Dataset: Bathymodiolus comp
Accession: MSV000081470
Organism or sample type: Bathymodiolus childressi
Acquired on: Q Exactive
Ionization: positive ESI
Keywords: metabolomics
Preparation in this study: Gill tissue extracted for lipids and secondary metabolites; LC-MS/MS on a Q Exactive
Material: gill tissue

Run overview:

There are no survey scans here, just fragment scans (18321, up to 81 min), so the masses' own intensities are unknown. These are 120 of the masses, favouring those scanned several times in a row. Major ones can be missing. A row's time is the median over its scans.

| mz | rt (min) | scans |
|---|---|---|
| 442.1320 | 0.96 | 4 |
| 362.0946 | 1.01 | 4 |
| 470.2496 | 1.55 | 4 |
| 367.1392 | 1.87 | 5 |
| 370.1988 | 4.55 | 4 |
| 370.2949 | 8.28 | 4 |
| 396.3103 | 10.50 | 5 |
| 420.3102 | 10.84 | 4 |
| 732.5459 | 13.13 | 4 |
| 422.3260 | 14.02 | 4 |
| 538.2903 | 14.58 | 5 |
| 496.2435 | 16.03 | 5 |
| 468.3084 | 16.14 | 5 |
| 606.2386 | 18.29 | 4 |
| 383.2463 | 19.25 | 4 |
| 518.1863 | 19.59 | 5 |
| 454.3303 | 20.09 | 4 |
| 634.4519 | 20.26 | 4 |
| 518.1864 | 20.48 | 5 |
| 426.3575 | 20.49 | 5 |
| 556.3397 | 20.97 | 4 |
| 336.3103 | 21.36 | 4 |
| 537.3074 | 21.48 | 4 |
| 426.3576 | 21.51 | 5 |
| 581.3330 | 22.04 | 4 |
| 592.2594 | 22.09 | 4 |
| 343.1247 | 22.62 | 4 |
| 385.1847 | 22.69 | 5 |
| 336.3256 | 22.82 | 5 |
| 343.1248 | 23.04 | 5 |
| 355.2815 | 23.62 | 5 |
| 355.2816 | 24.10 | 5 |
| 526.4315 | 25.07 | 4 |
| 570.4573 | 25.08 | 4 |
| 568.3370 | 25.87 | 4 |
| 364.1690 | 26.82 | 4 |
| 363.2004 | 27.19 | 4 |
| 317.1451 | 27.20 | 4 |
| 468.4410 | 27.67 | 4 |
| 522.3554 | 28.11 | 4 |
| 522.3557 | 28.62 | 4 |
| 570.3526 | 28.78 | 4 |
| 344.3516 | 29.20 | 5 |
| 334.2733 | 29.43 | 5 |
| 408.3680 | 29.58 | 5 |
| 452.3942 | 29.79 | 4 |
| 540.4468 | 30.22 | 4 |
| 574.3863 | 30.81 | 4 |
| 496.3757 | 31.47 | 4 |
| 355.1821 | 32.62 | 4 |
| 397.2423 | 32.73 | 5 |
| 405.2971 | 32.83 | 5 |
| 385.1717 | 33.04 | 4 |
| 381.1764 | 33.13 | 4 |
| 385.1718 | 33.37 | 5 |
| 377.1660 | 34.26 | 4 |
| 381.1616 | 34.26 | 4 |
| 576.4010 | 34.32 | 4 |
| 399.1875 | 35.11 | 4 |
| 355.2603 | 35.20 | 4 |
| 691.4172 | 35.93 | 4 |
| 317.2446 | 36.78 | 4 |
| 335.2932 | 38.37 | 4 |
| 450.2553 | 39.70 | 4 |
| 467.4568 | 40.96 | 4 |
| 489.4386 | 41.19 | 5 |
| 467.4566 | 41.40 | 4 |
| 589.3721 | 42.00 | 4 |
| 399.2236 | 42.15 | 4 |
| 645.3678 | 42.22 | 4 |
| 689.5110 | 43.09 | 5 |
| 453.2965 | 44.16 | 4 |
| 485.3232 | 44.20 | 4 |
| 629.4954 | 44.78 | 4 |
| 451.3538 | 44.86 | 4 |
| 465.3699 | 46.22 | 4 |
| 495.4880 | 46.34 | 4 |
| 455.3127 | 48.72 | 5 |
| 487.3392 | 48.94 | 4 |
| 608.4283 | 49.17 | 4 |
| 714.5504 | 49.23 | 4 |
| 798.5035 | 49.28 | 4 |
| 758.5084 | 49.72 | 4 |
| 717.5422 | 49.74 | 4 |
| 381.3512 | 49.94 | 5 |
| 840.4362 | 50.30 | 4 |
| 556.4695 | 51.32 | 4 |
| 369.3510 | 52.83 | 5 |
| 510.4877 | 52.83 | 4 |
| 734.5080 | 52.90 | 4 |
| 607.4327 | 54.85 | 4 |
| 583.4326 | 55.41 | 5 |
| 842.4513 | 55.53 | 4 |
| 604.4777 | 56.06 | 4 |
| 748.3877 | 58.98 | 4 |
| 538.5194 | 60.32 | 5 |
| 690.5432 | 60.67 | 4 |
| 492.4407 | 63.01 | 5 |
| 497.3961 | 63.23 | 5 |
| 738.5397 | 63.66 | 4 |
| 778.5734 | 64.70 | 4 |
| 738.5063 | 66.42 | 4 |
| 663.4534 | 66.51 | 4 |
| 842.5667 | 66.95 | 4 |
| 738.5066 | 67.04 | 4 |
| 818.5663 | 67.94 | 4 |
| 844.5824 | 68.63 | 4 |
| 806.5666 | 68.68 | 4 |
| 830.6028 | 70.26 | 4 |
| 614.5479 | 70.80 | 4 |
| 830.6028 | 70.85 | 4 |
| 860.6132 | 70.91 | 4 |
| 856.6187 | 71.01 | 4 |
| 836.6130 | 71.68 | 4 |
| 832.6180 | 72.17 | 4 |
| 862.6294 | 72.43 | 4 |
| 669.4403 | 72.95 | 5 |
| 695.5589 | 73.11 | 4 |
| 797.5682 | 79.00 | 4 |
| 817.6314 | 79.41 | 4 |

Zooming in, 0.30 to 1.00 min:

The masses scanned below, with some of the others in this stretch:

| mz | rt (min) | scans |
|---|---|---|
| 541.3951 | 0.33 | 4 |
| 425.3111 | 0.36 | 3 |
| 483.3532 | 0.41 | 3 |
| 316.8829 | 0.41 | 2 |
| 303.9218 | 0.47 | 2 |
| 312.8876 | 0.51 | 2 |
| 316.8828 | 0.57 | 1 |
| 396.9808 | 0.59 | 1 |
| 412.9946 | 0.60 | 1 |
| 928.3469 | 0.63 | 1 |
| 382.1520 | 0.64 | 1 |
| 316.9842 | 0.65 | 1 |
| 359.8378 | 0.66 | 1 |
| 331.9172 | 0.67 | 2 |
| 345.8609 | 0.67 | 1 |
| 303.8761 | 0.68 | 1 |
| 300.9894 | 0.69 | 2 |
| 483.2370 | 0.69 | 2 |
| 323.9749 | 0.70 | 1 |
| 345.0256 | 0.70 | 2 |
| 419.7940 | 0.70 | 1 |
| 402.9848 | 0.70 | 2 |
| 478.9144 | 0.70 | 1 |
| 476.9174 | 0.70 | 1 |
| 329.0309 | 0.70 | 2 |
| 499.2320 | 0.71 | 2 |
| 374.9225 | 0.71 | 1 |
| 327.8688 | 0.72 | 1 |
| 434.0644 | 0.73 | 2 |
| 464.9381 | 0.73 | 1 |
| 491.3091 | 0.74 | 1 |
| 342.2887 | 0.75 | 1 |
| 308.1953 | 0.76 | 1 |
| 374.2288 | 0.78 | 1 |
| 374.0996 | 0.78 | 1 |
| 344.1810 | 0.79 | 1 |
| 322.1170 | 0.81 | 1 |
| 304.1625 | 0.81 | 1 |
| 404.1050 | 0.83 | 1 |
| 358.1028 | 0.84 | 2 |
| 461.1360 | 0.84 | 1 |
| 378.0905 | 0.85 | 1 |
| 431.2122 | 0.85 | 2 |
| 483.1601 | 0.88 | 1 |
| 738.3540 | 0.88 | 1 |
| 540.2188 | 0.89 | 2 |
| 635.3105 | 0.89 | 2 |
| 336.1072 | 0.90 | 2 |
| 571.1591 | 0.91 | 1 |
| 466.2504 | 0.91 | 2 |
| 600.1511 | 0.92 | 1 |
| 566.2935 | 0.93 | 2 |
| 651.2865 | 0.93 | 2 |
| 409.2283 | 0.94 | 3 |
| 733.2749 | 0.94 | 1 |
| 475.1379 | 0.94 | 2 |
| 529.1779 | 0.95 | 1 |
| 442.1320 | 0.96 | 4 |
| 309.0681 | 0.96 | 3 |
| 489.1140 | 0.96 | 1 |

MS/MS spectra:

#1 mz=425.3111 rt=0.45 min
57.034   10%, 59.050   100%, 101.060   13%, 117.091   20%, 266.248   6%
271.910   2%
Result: Neutral formula C21H44O8 ([M+H]+); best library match PPG (7), SMILES OC(C)COC(C)COC(C)COC(C)COC(C)COC(C)COC(C)CO.
Assigned peaks:
- 117.091 = C6H13O2+
- 59.050 = C3H7O+
- 57.034 = C3H5O+

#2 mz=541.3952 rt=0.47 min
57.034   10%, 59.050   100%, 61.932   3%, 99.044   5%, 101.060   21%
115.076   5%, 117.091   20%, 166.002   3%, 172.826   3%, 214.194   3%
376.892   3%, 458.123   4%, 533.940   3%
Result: [M+H]+ of C27H56O10: PPG (9), CC(O)COC(C)COC(C)COC(C)COC(C)COC(C)COC(C)COC(C)COC(C)CO, or an isomer much like it. (p = 0.92). Class: Organooxygen compounds.
Candidates for C27H56O10 [M+H]+, with the chance of each:
- PPG (9), CC(O)COC(C)COC(C)COC(C)COC(C)COC(C)COC(C)COC(C)COC(C)CO: 47%
- none of these: 53%
Assigned peaks:
- 117.091 = C6H13O2+
- 115.076 = C6H11O2+
- 101.060 = C5H9O2+
- 99.044 = C5H7O2+
- 59.050 = C3H7O+
- 57.034 = C3H5O+

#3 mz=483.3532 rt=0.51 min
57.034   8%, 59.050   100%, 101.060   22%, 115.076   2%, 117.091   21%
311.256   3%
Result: [M+H]+ of PPG (8) (C24H50O9); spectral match. CC(O)COC(C)COC(C)COC(C)COC(C)COC(C)COC(C)COC(C)CO. (Organic oxygen compounds > Organooxygen compounds).
Assigned peaks:
- 117.091 = C6H13O2+
- 115.076 = C6H11O2+
- 59.050 = C3H7O+
- 57.034 = C3H5O+

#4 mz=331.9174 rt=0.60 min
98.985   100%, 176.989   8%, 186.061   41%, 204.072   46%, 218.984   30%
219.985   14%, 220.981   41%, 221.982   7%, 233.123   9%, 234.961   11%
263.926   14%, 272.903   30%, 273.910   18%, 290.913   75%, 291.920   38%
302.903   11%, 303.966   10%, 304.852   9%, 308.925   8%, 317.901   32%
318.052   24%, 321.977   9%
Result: Likely inorganic or metal-containing ion. (p = 0.80)

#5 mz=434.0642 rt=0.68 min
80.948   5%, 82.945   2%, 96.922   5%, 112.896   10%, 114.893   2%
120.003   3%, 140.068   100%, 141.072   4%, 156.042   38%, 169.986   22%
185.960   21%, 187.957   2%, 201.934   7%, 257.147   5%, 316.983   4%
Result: Tentative formulas, best first: C14H22NNaO9PS+, score 0.08.

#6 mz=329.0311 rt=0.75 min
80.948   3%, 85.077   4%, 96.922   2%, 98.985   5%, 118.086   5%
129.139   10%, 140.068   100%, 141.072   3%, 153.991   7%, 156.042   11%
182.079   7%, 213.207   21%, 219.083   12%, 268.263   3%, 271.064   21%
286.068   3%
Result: By mass alone: 118.086 C5H12NO2+.

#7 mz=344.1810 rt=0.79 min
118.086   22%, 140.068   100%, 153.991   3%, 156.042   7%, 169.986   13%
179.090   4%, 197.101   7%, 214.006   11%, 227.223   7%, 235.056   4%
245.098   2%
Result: Best ion formula, uncertain: C15H26N3O6+. This scan alone may not settle the call. Some main peaks are unassigned, so the spectrum may be mixed.

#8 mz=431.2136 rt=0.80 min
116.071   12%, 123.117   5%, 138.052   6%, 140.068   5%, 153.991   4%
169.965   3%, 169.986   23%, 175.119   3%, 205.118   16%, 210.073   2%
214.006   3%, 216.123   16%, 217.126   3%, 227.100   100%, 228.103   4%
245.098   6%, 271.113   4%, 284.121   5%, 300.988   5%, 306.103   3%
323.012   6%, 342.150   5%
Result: Tentative formulas, best first: C18H31N4O8+, score 0.08. By mass alone: 116.071 C5H10NO2+.

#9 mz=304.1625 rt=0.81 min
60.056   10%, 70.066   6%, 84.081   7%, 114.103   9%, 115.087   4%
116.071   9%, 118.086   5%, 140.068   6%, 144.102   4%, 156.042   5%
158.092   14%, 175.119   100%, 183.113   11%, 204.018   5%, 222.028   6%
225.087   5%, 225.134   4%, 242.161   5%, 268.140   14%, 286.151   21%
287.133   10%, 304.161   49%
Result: Likely formula C11H21N5O5 ([M+H]+, ion C11H22N5O5+). (p = 0.95). Class: Carboxylic acids and derivatives.
Candidates for C11H21N5O5 [M+H]+, with the chance of each:
- gamma-Glutamylarginine, N=C(N)NCCCC(NC(=O)CCC(N)C(=O)O)C(=O)O: 45%
- none of these: 55%
Assigned peaks:
- 304.161 = C11H22N5O5+ (precursor)
- 268.140 = C11H18N5O3+ (2 H2O lost)
- 183.113 = C9H15N2O2+
- 175.119 = C6H15N4O2+
- 158.092 = C6H12N3O2+
- 144.102 = C7H14NO2+
- 118.086 = C5H12NO2+
- 116.071 = C5H10NO2+
- 114.103 = C5H12N3+
- 84.081 = C5H10N+
- 70.066 = C4H8N+

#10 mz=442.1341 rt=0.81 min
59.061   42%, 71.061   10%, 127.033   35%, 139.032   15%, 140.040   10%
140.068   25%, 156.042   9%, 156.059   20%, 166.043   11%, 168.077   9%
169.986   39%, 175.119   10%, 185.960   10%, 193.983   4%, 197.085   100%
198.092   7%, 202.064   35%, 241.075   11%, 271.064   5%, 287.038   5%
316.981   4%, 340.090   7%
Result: Best ion formula, uncertain: C16H24N7O4S2+. This ion alone may not settle the call. (p = 0.51).
Assigned peaks:
- 340.090 = C13H18N5O2S2+
- 241.075 = C9H13N4O2S+
- 202.064 = C7H12N3O2S+
- 175.119 = C6H15N4O2+
- 169.986 = C7H6OS2+•
- 168.077 = C7H10N3O2+
- 166.043 = C7H8N3S+
- 156.059 = C6H10N3S+
- 139.032 = C6H7N2S+
- 127.033 = C5H7N2S+
- 71.061 = C3H7N2+
- 59.061 = C2H7N2+

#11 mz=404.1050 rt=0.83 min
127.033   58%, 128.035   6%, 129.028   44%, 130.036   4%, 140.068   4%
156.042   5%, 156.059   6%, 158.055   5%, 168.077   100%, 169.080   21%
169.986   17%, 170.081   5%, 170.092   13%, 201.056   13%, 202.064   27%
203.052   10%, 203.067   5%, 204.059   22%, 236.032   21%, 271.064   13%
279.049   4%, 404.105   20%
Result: By mass alone: 170.092 C7H12N3O2+, 168.077 C7H10N3O2+.

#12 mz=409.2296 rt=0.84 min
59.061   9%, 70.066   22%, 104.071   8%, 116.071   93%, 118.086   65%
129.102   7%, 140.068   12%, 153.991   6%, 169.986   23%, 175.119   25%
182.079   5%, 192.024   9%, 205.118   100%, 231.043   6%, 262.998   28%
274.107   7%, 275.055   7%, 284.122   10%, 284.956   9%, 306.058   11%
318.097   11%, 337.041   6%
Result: The ion at 205.118 would be the monomer if this is a proton-bound dimer. By mass alone: 129.102 C6H13N2O+, 118.086 C5H12NO2+, 116.071 C5H10NO2+, 104.071 C4H10NO2+, 70.066 C4H8N+, 59.061 C2H7N2+. Often a marker: 70.066 (proline immonium); isomers are possible.

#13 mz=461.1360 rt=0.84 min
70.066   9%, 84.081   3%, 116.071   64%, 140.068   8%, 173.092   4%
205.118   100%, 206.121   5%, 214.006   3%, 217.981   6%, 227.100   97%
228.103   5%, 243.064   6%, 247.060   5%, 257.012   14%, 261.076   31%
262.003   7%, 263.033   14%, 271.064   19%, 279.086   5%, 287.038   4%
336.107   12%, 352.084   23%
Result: By mass alone: 116.071 C5H10NO2+, 70.066 C4H8N+.

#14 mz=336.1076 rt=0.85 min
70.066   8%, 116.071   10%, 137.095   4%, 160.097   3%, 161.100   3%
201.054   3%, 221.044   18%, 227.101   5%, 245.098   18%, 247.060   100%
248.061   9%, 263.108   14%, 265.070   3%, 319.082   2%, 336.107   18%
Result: By mass alone: 116.071 C5H10NO2+, 70.066 C4H8N+.

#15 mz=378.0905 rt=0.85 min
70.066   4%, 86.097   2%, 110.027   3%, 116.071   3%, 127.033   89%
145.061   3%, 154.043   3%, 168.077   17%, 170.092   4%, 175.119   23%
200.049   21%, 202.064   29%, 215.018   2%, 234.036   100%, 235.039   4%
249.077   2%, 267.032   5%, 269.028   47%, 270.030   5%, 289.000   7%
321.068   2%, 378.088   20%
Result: Likely formula C12H19N5O5S2 ([M+H]+, ion C12H20N5O5S2+). (p = 0.77).
Candidates for C12H19N5O5S2 [M+H]+, with the chance of each:
- Cn1cnc(SSCC(N)C(=O)NCC(=O)O)c1CC(N)C(=O)O (in silico): 16%
- none of these: 84%
Assigned peaks:
- 378.088 = C12H20N5O5S2+ (precursor)
- 234.036 = C7H12N3O2S2+
- 202.064 = C7H12N3O2S+
- 200.049 = C7H10N3O2S+
- 175.119 = C6H15N4O2+
- 168.077 = C7H10N3O2+
- 127.033 = C5H7N2S+

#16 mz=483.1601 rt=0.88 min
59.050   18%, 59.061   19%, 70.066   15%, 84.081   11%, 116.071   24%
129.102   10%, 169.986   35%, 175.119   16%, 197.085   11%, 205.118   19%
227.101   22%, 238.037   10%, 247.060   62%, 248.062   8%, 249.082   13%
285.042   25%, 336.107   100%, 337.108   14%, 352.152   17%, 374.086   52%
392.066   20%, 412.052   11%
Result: By mass alone: 116.071 C5H10NO2+, 84.081 C5H10N+, 70.066 C4H8N+.

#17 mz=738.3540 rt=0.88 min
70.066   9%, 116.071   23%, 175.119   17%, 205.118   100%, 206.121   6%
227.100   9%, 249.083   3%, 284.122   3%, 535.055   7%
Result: By mass alone: 116.071 C5H10NO2+, 70.066 C4H8N+.

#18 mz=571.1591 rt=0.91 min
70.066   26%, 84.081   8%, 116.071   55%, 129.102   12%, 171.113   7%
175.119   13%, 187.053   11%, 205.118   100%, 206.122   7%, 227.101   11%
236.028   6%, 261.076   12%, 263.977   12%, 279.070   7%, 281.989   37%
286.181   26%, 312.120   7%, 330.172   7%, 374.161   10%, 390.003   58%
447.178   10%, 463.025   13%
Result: By mass alone: 171.113 C8H15N2O2+, 129.102 C6H13N2O+, 116.071 C5H10NO2+, 84.081 C5H10N+, 70.066 C4H8N+. Often a marker: 70.066 (proline immonium); isomers are possible.

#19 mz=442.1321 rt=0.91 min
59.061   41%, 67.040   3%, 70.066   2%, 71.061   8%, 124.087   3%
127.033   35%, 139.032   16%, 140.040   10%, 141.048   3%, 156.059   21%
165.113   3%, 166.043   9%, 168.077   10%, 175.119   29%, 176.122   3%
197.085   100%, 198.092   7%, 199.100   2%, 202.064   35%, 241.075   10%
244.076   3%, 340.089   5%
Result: Ion formula C16H24N7O4S2+; adduct and structure open. This ion alone may not settle the call. (p = 0.92).
Assigned peaks:
- 202.064 = C7H12N3O2S+
- 175.119 = C6H15N4O2+
- 168.077 = C7H10N3O2+
- 166.043 = C7H8N3S+
- 156.059 = C6H10N3S+
- 140.040 = C6H8N2S+•
- 139.032 = C6H7N2S+
- 127.033 = C5H7N2S+
- 71.061 = C3H7N2+
- 59.061 = C2H7N2+

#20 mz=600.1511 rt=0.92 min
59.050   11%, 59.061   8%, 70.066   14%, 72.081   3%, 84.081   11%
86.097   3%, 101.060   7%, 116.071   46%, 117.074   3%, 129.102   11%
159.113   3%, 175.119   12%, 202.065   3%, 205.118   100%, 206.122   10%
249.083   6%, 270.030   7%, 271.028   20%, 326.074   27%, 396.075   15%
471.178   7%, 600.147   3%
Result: By mass alone: 129.102 C6H13N2O+, 116.071 C5H10NO2+, 101.060 C5H9O2+, 84.081 C5H10N+, 70.066 C4H8N+, 59.061 C2H7N2+, 59.050 C3H7O+.

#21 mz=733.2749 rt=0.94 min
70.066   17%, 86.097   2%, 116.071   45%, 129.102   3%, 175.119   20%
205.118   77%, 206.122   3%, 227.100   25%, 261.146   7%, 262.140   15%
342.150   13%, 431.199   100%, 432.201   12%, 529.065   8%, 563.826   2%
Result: By mass alone: 116.071 C5H10NO2+, 70.066 C4H8N+. Often a marker: 70.066 (proline immonium); isomers are possible.

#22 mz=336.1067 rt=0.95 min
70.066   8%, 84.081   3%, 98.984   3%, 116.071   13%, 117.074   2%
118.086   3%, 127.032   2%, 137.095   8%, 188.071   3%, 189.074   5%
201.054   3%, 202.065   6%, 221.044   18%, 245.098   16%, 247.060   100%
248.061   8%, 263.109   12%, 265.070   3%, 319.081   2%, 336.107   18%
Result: By mass alone: 116.071 C5H10NO2+, 70.066 C4H8N+.

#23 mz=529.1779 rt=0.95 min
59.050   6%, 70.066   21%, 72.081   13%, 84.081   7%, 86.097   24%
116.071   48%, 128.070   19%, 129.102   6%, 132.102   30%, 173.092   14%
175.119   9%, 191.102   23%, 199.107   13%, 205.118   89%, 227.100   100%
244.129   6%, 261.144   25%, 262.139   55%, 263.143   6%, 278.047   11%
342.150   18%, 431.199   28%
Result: Best ion formula, uncertain: C22H33N4O7S2+. (p = 0.58).
Candidates for C22H32N4O7S2 [M+H]+, with the chance of each:
- CSCCC(NS(=O)(=O)c1ccc(C)cc1)C(=O)N1CCC(C(=O)NC(CC(N)=O)C(=O)O)CC1: 33%
- none of these: 67%
Assigned peaks:
- 261.144 = C11H21N2O5+
- 244.129 = C10H18N3O4+
- 205.118 = C8H17N2O4+
- 199.107 = C9H15N2O3+
- 191.102 = C7H15N2O4+
- 175.119 = C6H15N4O2+
- 173.092 = C7H13N2O3+
- 132.102 = C6H14NO2+
- 129.102 = C6H13N2O+
- 128.070 = C6H10NO2+
- 116.071 = C5H10NO2+
- 86.097 = C5H12N+
- 84.081 = C5H10N+
- 72.081 = C4H10N+
- 70.066 = C4H8N+
- 59.050 = C3H7O+

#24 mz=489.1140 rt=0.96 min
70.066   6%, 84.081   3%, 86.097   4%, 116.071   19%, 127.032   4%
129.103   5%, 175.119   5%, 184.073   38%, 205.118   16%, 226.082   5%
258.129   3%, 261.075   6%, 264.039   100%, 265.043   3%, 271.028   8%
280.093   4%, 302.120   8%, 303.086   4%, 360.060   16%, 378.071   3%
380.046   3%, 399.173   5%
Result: Formula C14H26N4O11P2, ion [M+H]+. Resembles Citicoline (O(CC1OC(n2ccc(N)nc2=O)C(O)C1O)P(=O)(O)OP(=O)([O-])OCC[N+](C)(C)C) but not peak for peak; possibly an isomer.
Assigned peaks:
- 360.060 = C12H15N3O8P+
- 280.093 = C12H14N3O5+
- 226.082 = C9H12N3O4+
- 184.073 = C5H15NO4P+
- 86.097 = C5H12N+

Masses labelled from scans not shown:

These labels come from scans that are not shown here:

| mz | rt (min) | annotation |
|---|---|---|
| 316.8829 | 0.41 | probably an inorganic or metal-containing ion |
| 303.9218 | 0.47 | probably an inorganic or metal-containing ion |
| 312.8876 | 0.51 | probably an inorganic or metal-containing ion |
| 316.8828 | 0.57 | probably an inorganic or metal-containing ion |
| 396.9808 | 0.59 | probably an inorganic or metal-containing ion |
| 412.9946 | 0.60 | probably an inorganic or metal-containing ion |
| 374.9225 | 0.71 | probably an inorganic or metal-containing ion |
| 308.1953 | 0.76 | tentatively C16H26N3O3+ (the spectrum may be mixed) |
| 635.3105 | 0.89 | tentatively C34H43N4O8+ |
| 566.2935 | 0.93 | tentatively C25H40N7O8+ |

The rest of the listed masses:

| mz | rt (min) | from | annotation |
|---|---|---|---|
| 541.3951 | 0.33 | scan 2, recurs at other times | PPG (9) or an isomer, C27H56O10 [M+H]+, usually a lab contaminant (perhaps background, or a peak's tail) |
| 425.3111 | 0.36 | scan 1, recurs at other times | putatively PPG (7), C21H44O8 [M+H]+, usually a lab contaminant (perhaps background, or a peak's tail) |
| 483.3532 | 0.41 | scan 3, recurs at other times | putatively PPG (8), C24H50O9 [M+H]+, usually a lab contaminant (perhaps background, or a peak's tail) |
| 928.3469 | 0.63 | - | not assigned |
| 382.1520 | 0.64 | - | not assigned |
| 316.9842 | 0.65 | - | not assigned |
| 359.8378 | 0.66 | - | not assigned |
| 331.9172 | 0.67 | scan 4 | probably an inorganic or metal-containing ion |
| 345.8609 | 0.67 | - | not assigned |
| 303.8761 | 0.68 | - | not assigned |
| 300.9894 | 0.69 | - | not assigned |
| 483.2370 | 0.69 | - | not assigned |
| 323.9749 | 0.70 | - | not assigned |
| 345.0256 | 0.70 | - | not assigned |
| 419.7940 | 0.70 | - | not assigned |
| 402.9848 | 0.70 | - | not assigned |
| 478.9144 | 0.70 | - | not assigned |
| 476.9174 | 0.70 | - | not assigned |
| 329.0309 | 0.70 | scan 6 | not assigned |
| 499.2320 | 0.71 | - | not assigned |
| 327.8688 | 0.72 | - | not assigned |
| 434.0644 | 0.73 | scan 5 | not assigned |
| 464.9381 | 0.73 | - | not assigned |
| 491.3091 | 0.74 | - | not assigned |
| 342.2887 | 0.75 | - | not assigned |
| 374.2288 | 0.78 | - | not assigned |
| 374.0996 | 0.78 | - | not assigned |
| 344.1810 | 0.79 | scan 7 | tentatively C15H26N3O6+ (the spectrum may be mixed) |
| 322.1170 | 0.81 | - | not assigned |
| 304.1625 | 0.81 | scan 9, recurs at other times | probably C11H21N5O5 [M+H]+ (perhaps background, or a peak's tail) |
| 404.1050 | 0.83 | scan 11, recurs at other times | not assigned (perhaps background, or a peak's tail) |
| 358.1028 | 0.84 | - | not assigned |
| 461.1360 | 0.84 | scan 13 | not assigned |
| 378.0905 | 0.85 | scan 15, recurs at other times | probably C12H19N5O5S2 [M+H]+ (perhaps background, or a peak's tail) |
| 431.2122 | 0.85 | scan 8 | not assigned |
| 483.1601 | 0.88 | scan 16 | not assigned |
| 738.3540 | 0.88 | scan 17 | not assigned |
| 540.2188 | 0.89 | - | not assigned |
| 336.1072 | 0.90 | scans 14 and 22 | not assigned |
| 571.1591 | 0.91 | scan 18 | not assigned |
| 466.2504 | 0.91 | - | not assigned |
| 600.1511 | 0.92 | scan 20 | not assigned |
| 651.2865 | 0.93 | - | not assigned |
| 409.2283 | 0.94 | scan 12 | not assigned |
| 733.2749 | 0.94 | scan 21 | not assigned |
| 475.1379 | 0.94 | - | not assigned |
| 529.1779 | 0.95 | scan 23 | tentatively C22H33N4O7S2+ |
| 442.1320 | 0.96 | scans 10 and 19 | tentatively C16H24N7O4S2+ |
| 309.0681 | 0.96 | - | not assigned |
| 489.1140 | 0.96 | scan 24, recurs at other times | tentatively Citicoline or an isomer, C14H26N4O11P2 [M+H]+ (perhaps background, or a peak's tail) |